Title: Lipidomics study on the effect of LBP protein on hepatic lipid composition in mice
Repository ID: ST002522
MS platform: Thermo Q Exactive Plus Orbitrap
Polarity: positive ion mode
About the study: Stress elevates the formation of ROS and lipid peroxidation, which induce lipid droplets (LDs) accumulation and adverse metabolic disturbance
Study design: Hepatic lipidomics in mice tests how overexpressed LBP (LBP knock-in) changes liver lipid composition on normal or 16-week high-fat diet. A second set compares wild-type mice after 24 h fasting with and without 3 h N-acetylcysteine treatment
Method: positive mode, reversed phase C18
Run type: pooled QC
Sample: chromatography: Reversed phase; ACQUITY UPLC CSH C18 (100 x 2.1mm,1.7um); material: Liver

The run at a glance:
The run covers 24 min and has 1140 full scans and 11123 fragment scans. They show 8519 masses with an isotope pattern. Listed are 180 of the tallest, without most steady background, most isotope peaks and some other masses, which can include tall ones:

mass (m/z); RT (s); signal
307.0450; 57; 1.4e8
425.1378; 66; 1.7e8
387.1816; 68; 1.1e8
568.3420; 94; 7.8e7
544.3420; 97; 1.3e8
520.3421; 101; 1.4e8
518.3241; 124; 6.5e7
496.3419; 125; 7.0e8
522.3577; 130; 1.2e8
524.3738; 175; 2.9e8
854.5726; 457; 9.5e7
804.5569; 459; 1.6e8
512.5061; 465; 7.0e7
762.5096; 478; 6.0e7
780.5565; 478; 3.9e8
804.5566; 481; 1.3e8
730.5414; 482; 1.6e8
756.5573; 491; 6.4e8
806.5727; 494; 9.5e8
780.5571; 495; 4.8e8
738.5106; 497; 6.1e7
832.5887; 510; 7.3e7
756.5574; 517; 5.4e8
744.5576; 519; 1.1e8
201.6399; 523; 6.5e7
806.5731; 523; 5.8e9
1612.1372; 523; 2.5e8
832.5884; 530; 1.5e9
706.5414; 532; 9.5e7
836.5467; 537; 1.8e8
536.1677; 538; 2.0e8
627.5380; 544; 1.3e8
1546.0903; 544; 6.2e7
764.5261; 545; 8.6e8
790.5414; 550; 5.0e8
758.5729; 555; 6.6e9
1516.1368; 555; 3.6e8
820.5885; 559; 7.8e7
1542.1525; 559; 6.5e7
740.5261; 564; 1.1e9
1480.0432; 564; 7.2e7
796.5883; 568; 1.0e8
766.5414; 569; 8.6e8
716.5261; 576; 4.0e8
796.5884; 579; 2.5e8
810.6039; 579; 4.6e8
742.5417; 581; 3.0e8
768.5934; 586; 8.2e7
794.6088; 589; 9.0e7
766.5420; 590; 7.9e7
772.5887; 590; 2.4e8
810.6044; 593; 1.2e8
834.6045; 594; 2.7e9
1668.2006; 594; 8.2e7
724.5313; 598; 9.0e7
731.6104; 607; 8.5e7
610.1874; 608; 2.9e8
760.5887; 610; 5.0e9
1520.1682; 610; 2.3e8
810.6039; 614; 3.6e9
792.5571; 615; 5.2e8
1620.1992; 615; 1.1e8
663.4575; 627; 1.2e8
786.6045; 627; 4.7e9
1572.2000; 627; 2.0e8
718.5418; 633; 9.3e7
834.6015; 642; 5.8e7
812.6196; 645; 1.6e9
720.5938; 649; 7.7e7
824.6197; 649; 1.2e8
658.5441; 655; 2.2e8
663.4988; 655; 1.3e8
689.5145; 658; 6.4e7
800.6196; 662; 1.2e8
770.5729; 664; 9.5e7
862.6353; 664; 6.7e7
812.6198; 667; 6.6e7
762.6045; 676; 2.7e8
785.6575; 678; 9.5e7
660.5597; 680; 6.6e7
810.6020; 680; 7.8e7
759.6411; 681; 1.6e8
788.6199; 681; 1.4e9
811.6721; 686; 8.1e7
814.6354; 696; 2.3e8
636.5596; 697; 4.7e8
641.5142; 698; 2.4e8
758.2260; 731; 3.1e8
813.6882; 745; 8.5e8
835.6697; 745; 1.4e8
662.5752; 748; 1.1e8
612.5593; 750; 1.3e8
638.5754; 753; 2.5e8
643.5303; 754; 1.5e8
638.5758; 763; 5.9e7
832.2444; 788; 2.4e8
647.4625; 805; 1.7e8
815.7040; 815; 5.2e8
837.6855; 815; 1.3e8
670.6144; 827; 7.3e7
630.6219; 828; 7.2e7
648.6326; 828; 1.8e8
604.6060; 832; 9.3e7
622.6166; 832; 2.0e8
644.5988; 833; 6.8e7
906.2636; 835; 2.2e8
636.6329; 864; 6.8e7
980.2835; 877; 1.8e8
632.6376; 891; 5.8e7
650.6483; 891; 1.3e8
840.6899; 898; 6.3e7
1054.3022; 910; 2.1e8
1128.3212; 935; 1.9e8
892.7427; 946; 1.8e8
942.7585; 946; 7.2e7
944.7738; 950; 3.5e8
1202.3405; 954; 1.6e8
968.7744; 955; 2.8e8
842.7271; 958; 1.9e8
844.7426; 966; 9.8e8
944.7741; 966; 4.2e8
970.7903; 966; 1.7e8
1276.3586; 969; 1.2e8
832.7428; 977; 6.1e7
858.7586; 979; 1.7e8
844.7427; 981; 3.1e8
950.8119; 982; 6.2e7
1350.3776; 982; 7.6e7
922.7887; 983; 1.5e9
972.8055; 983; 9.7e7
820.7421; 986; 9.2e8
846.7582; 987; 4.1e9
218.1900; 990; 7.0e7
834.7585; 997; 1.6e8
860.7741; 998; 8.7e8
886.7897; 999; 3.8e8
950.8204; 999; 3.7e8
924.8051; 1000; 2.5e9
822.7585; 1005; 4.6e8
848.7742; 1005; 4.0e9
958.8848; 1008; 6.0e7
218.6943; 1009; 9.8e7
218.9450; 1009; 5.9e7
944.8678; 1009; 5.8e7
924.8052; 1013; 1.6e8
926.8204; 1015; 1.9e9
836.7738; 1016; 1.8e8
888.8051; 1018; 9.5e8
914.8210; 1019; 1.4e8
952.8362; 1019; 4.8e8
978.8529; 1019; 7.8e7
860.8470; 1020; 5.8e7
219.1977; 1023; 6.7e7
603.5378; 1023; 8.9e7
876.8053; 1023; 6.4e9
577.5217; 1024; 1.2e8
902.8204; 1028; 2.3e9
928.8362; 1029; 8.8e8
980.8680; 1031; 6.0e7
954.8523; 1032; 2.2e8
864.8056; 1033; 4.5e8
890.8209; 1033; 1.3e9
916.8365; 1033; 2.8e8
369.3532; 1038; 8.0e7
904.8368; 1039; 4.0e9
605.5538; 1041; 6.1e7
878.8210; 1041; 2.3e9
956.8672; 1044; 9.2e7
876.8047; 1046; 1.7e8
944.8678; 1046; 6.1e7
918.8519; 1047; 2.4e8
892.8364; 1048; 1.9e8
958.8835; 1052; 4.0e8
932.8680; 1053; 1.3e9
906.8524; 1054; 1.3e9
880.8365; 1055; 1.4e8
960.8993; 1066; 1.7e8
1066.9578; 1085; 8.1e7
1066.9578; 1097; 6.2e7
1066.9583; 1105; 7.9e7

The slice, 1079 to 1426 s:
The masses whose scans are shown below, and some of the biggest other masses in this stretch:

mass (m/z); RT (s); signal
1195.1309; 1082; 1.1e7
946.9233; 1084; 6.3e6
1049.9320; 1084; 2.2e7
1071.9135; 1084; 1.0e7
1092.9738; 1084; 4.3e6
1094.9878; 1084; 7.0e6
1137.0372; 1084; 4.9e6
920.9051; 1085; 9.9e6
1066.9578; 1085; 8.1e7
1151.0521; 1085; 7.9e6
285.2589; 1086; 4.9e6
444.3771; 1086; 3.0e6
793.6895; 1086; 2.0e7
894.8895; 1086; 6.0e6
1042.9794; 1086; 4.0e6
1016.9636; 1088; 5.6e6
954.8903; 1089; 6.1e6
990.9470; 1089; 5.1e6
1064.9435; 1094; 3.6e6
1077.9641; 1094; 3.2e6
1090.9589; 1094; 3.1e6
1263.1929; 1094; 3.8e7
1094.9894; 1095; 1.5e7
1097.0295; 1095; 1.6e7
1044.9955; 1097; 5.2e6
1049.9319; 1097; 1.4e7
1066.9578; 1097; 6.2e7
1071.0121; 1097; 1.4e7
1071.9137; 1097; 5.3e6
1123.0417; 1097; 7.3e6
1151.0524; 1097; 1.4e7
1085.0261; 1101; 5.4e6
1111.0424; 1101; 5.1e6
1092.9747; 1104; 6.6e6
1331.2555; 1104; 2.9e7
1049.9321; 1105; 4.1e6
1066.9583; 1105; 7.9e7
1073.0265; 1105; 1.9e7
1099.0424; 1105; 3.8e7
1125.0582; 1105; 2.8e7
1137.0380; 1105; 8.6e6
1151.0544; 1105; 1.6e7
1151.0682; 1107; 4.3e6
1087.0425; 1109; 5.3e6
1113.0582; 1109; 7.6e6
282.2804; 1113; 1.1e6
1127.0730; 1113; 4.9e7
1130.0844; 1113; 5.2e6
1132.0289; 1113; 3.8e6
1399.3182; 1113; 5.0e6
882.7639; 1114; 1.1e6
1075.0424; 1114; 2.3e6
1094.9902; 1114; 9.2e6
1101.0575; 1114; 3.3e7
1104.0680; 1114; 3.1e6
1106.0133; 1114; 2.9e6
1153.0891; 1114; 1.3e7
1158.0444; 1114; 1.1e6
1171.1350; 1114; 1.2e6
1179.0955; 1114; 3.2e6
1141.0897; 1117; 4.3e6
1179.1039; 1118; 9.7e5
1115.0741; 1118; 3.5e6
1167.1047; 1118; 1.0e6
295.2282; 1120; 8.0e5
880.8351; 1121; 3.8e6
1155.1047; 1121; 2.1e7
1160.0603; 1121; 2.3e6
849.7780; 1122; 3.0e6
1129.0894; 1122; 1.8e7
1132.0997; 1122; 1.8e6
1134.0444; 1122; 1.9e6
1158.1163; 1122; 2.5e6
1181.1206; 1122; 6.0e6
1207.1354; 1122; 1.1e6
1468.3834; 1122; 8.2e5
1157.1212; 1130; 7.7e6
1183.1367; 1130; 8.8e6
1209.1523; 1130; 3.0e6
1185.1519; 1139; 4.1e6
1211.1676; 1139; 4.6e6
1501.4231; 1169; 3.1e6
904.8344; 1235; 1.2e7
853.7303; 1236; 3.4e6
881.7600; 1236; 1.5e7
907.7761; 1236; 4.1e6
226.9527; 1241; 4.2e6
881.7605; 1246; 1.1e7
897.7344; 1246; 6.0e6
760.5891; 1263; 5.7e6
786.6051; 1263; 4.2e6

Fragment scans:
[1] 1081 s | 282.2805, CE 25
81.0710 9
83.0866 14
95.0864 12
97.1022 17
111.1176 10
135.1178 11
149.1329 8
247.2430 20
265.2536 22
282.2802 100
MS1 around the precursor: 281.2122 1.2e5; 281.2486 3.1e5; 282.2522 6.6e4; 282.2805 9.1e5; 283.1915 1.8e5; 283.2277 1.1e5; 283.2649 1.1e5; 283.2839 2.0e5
Precursor loses H2O + NH3 to 247.2430. Peaks explained: 135.1178 C10H15+, 97.1022 C7H13+, 95.0864 C7H11+, 83.0866 C6H11+. Ion formula C18H36NO+; adduct and structure open. Estimated probability 1.00.

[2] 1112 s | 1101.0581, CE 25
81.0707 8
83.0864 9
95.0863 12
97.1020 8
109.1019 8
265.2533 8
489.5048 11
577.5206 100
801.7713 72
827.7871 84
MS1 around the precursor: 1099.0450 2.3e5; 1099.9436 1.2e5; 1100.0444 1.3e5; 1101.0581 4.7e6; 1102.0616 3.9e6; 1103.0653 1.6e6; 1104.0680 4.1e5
Tentative composition C71H138NO6+. This scan alone may not settle the call.

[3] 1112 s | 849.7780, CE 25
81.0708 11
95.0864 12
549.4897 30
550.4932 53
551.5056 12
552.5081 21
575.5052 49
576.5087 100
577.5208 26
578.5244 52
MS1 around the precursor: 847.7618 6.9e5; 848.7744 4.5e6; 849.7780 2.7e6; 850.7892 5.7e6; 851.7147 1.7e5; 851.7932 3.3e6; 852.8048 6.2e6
Ion formula C53H102NO6+; adduct and structure open. What was isolated is the M+1 isotope of that ion.

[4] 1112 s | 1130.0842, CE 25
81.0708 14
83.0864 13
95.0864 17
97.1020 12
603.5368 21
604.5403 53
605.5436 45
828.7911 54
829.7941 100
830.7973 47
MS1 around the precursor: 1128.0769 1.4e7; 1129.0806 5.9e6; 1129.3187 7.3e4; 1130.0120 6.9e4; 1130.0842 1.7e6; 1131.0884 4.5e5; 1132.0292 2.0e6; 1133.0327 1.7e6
Ion formula C72H141N2O6+; adduct and structure open. This ion alone may not settle the call.

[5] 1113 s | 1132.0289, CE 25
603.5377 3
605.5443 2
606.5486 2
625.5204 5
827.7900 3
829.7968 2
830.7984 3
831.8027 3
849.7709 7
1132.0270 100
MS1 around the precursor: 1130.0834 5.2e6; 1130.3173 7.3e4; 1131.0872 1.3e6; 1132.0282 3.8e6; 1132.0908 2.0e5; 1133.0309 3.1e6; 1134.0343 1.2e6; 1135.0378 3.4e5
Tentative composition C73H136NaO6+.

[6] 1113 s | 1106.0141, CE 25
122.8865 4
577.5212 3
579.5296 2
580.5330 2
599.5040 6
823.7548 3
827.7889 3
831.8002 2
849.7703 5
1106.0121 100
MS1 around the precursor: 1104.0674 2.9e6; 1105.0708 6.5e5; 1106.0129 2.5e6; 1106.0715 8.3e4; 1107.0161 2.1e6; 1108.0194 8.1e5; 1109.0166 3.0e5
Ion formula C71H134NaO6+; adduct and structure open. This ion alone may not settle the call.

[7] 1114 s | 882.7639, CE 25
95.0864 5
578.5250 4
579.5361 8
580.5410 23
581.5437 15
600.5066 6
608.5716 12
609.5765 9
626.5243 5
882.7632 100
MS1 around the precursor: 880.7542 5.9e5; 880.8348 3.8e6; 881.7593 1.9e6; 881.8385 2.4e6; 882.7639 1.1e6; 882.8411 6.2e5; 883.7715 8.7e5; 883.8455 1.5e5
Ion formula C55H102NaO6+; adduct and structure open. What was isolated is the M+1 isotope of that ion.

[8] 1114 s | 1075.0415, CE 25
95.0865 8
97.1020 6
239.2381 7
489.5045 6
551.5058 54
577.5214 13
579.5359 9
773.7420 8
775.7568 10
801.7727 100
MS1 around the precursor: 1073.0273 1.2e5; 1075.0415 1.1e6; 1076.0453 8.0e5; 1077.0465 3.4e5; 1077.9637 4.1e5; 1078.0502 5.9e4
Assigned ions: 773.7420 C51H97O4+, 95.0865 C7H11+. Ion formula C69H136NO6+; adduct and structure open.

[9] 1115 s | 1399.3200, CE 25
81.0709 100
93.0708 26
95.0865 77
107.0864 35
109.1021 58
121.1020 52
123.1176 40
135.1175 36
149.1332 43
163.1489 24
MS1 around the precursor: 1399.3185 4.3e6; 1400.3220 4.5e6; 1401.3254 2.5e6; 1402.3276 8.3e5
Small ions: 149.1332 C11H17+, 121.1020 C9H13+, 109.1021 C8H13+, 95.0865 C7H11+, 81.0709 C6H9+. No confident formula. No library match.

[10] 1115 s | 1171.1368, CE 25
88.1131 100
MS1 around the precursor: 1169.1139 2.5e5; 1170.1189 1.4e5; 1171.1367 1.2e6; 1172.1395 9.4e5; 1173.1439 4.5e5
Ion formula C76H148NO6+; adduct and structure open. This scan alone may not settle the call. Estimated probability 0.94.

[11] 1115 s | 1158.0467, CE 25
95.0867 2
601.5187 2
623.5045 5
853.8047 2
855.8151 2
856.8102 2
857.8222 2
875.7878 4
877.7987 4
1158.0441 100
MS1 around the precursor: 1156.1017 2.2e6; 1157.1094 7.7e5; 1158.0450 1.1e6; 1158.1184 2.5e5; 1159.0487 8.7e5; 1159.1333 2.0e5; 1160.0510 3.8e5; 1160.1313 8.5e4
Small ions: 95.0867 C7H11+. No confident formula. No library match.

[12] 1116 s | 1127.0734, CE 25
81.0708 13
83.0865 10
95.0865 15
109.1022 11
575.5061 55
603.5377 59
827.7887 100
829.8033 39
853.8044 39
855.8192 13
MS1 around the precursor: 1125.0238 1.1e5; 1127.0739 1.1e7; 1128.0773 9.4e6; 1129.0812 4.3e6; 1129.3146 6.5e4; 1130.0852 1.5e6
Fragments: 827.7887 C55H103O4+, 95.0865 C7H11+. Tentative composition C73H140NO6+.

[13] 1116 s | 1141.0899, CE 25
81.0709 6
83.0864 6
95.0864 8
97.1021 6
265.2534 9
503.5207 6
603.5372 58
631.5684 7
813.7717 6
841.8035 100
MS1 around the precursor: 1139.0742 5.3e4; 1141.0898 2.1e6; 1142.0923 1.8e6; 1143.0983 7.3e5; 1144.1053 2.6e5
Fragments: 97.1021 C7H13+, 95.0864 C7H11+, 81.0709 C6H9+. Ion formula C74H142NO6+; adduct and structure open.

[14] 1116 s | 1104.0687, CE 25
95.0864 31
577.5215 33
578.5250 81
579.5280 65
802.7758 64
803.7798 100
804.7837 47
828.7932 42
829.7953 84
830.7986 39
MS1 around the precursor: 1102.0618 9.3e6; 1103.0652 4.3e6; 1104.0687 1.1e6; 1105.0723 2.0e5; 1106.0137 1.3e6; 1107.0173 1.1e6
Tentative composition C70H139N2O6+. This ion alone may not settle the call.

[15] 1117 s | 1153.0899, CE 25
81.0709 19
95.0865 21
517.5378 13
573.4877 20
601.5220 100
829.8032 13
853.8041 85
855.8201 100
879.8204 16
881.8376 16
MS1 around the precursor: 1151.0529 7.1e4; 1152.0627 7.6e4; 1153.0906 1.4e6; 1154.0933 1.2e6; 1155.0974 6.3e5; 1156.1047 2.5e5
Fragment formulas: 881.8376 C59H109O4+, 879.8204 C59H107O4+, 855.8201 C57H107O4+, 517.5378 C36H69O+, 95.0865 C7H11+, 81.0709 C6H9+. Tentative composition C75H142NO6+.

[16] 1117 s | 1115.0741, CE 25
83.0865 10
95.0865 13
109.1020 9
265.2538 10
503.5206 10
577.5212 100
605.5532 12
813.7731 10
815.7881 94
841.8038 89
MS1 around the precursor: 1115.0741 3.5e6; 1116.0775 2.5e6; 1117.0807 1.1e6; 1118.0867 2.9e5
Assigned ions: 813.7731 C54H101O4+, 95.0865 C7H11+, 83.0865 C6H11+. Ion formula C72H140NO6+; adduct and structure open.

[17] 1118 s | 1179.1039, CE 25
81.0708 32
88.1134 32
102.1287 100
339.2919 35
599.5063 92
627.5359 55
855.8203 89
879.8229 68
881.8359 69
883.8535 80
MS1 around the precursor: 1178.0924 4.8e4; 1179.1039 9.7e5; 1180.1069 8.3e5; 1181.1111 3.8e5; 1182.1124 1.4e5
Ion formula C75H145NNaO6+; adduct and structure open. This ion alone may not settle the call. Estimated probability 0.97.

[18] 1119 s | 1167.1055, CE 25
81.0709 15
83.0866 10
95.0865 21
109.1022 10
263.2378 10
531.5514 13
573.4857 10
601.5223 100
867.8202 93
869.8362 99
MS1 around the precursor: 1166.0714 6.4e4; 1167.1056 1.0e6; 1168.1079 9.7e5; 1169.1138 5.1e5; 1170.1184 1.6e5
Fragment formulas: 869.8362 C58H109O4+, 867.8202 C58H107O4+, 95.0865 C7H11+. Ion formula C76H144NO6+; adduct and structure open. Estimated probability 0.90.

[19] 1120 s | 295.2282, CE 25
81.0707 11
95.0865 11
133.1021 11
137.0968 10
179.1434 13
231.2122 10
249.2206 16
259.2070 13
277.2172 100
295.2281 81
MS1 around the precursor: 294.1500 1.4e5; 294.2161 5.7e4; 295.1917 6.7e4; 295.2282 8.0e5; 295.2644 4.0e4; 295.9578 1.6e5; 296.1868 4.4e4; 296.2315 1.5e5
Precursor loses 2 H2O to 259.2070, CH2O2 + H2O to 231.2122. C18H31O3+; most likely C18H30O3 as [M+H]+. No structure assigned.

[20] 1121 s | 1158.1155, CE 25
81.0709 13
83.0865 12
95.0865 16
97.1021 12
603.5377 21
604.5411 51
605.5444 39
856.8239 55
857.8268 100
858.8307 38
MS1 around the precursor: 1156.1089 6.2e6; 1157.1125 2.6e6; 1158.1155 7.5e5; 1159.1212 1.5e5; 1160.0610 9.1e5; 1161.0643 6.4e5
Ion formula C74H145N2O6+; adduct and structure open. This ion alone may not settle the call.

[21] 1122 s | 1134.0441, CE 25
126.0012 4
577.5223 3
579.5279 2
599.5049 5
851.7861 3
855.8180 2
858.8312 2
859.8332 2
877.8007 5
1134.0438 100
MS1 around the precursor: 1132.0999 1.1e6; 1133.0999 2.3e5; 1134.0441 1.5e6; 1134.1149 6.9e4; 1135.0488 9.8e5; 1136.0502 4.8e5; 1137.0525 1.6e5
Ion formula C73H138NaO6+; adduct and structure open. This ion alone may not settle the call.

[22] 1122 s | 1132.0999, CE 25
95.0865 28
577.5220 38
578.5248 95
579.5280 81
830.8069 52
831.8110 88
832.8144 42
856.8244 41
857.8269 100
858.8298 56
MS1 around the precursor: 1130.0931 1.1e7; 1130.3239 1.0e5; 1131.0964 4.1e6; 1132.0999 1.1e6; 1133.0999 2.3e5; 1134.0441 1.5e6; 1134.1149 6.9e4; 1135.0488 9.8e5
Ion formula C72H143N2O6+; adduct and structure open. This ion alone may not settle the call.

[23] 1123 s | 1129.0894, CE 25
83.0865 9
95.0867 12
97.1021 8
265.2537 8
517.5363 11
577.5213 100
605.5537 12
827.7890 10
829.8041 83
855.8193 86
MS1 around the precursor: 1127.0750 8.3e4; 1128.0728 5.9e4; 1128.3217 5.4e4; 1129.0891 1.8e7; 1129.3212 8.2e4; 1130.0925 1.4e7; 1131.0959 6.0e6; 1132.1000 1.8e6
Assigned product ions: 827.7890 C55H103O4+, 95.0867 C7H11+. Ion formula C73H142NO6+; adduct and structure open.

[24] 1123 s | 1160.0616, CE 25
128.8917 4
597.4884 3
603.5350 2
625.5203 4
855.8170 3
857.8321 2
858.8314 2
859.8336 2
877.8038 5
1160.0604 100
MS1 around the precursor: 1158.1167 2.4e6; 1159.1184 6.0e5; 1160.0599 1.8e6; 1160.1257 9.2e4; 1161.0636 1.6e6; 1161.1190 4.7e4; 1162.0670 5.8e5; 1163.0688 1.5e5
Tentative composition C75H140NaO6+. This ion alone may not settle the call.

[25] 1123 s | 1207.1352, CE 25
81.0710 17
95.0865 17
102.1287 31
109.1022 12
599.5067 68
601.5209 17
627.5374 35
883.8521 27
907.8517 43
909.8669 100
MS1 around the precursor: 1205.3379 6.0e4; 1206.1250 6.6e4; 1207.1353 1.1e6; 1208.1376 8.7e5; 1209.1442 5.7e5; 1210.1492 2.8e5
Tentative composition C77H149NNaO6+. This ion alone may not settle the call. Estimated probability 0.71.

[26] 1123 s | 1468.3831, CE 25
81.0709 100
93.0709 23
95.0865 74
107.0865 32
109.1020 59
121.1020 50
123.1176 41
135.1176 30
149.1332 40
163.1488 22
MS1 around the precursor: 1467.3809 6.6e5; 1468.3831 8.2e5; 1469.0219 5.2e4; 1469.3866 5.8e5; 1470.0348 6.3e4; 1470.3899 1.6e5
Small ions: 123.1176 C9H15+, 121.1020 C9H13+, 109.1020 C8H13+, 95.0865 C7H11+, 81.0709 C6H9+. No confident formula. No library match.

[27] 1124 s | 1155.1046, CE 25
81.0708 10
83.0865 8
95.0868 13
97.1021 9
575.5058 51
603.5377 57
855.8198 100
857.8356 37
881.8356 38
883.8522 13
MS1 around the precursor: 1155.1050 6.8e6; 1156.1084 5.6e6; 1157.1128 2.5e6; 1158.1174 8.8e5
Peaks explained: 883.8522 C59H111O4+, 97.1021 C7H13+, 95.0868 C7H11+, 81.0708 C6H9+. Ion formula C75H144NO6+; adduct and structure open.

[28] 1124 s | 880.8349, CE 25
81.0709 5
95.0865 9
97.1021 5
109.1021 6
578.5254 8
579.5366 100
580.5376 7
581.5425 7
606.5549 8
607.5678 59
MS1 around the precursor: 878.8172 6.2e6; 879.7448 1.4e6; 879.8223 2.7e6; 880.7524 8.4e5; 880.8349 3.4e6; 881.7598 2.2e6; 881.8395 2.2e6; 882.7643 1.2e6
Fragments: 109.1021 C8H13+, 97.1021 C7H13+, 95.0865 C7H11+, 81.0709 C6H9+. Level 3: TG 52:0 | C55H106O6 | [M+NH4]+.

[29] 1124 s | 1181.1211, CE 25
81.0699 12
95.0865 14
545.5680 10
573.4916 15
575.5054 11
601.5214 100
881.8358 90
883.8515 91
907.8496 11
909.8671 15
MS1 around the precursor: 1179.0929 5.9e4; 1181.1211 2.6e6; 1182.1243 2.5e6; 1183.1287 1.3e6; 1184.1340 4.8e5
Fragments: 883.8515 C59H111O4+, 95.0865 C7H11+, 81.0699 C6H9+. Ion formula C77H146NO6+; adduct and structure open.

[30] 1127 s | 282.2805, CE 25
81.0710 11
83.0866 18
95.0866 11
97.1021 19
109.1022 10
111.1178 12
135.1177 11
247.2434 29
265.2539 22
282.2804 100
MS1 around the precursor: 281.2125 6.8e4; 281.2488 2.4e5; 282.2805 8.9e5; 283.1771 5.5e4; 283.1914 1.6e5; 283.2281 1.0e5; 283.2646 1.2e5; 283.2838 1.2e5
Losses: H3N (ammonia) to 265.2539. [M+H]+ of FA 18:1 amide, C18H35NO; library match, given at the level the spectrum supports.

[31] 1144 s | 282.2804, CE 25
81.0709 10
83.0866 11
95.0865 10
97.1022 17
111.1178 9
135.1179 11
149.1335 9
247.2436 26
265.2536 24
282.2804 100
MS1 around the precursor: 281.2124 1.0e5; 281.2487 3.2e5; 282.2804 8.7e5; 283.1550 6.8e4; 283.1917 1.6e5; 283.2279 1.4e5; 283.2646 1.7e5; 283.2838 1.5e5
Assigned product ions: 247.2436 C18H31+, 135.1179 C10H15+, 97.1022 C7H13+, 95.0865 C7H11+, 83.0866 C6H11+, 81.0709 C6H9+. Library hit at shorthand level: FA 18:1 amide | C18H35NO | [M+H]+.

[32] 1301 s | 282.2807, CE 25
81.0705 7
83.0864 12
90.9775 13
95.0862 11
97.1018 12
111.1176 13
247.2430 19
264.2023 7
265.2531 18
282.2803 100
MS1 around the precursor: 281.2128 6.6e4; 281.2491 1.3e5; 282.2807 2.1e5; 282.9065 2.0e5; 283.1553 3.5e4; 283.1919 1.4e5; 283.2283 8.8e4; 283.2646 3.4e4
Assigned ions: 111.1176 C8H15+, 97.1018 C7H13+, 95.0862 C7H11+, 83.0864 C6H11+. Ion formula C18H36NO+; adduct and structure open. Estimated probability 1.00.

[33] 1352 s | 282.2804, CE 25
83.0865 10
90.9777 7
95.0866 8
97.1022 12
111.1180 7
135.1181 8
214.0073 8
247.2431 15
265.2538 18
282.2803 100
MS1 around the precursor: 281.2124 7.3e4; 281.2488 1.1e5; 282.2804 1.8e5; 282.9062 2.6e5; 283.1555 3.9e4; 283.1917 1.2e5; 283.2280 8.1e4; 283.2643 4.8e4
Ion formula C18H36NO+; adduct and structure open. Estimated probability 1.00.

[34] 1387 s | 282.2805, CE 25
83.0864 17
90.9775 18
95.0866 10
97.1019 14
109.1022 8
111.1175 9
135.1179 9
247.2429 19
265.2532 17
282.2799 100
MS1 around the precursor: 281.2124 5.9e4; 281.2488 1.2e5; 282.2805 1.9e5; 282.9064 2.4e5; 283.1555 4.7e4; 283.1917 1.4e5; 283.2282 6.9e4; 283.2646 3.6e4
Peaks explained: 97.1019 C7H13+, 83.0864 C6H11+. Ion formula C18H36NO+; adduct and structure open. Estimated probability 1.00.

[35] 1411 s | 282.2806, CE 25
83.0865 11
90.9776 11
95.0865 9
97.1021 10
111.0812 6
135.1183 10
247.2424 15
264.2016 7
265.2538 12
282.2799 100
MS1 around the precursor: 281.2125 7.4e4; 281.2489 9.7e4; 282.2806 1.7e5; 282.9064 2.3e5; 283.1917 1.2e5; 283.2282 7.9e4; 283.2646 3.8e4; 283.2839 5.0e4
Assigned product ions: 265.2538 C18H33O+, 97.1021 C7H13+, 83.0865 C6H11+. Ion formula C18H36NO+; adduct and structure open. Estimated probability 1.00.

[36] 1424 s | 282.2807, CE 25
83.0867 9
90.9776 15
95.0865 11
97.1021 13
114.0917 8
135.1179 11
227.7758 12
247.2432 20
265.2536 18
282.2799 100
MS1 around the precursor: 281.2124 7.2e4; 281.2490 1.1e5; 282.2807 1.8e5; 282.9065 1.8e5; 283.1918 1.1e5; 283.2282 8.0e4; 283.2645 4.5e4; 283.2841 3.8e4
Precursor loses H2O + NH3 to 247.2432. Assigned product ions: 247.2432 C18H31+, 97.1021 C7H13+. A weak lead: FA 18:1 amide, C18H35NO, [M+H]+. Estimated probability 0.58.

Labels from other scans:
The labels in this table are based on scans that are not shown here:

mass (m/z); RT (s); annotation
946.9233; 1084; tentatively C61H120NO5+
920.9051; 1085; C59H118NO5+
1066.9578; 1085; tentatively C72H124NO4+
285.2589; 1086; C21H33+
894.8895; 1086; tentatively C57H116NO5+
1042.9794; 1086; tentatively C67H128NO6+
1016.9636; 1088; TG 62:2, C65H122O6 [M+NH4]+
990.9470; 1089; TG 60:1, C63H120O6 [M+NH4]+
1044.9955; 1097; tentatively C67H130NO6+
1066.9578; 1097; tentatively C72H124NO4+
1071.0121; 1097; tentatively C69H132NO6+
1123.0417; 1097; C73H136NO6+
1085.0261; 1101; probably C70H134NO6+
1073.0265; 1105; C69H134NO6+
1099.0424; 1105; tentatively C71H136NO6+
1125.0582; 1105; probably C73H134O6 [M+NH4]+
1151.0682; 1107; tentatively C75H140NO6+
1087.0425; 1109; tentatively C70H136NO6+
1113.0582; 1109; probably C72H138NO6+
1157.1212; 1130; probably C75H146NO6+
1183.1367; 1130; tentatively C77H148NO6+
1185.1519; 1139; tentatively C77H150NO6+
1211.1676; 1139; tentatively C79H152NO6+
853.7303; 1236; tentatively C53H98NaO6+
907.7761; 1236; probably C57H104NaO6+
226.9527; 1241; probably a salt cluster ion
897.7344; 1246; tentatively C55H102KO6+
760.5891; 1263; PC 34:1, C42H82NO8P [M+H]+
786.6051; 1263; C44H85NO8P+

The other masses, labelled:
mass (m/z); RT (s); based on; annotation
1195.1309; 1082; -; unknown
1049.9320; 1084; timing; probably [M+H]+ of the molecule that gives 1066.9578 (tentatively C72H120O4)
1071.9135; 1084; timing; probably [M+Na]+ of the molecule that gives 1066.9578 (tentatively C72H120O4)
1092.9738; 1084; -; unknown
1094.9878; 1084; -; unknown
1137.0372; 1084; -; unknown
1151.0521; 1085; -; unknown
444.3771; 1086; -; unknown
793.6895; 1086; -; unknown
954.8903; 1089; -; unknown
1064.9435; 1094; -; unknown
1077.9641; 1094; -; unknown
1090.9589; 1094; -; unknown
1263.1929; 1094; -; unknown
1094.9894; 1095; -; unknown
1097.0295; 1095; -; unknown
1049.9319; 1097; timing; probably [M+H]+ of the molecule that gives 1066.9578 (tentatively C72H120O4)
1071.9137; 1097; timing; probably [M+Na]+ of the molecule that gives 1066.9578 (tentatively C72H120O4)
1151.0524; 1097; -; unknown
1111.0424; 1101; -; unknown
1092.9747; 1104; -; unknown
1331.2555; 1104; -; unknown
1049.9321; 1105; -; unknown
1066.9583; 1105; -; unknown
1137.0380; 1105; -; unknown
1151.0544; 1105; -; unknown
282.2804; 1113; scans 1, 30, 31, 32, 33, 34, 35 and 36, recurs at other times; putatively FA 18:1 amide, C18H35NO [M+H]+, usually a lab contaminant (perhaps background, or a peak's tail)
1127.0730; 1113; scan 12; tentatively C73H140NO6+
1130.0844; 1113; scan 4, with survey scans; probably an isotope peak of 1127.0730, and not the ion that its scan alone suggests
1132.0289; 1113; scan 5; tentatively C73H136NaO6+
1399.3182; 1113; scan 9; unknown
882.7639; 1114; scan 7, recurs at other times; perhaps an isotope peak of C55H102NaO6+ (perhaps background, or a peak's tail)
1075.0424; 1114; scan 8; probably C69H136NO6+
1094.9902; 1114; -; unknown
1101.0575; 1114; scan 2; tentatively C71H138NO6+
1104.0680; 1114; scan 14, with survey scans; probably an isotope peak of 1101.0575, and not the ion that its scan alone suggests
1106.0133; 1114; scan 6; probably C71H134NaO6+
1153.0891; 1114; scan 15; tentatively C75H142NO6+
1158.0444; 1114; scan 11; unknown
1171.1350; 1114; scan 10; probably C76H148NO6+
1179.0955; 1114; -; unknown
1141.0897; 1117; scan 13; probably C74H142NO6+
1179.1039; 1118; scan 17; probably C75H145NNaO6+
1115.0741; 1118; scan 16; probably C72H140NO6+
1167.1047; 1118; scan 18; C76H144NO6+
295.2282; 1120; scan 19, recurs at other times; probably C18H30O3 [M+H]+ (perhaps background, or a peak's tail)
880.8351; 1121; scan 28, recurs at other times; TG 52:0, C55H106O6 [M+NH4]+ (perhaps background, or a peak's tail)
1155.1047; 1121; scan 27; probably C75H144NO6+
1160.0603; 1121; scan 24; tentatively C75H140NaO6+
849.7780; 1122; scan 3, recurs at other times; perhaps an isotope peak of C53H102NO6+ (perhaps background, or a peak's tail)
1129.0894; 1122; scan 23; probably C73H142NO6+
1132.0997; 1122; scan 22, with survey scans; probably an isotope peak of 1129.0894, and not the ion that its scan alone suggests
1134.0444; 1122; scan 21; probably C73H138NaO6+
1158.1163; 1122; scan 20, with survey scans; probably an isotope peak of 1155.1047, and not the ion that its scan alone suggests
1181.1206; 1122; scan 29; probably C77H146NO6+
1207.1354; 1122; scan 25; tentatively C77H149NNaO6+
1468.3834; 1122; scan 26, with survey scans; probably an isotope peak of 1467.3811
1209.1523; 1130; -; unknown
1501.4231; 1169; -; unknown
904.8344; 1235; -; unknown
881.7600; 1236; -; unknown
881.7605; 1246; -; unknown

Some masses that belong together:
- At 1085 s, 3 masses probably come from one molecule, C72H120O4: 1066.9578 [M+NH4]+, 1049.9320 [M+H]+ and 1071.9135 [M+Na]+.
- At 1097 s, 3 masses probably come from one molecule, C72H120O4: 1066.9578 [M+NH4]+, 1049.9319 [M+H]+ and 1071.9137 [M+Na]+.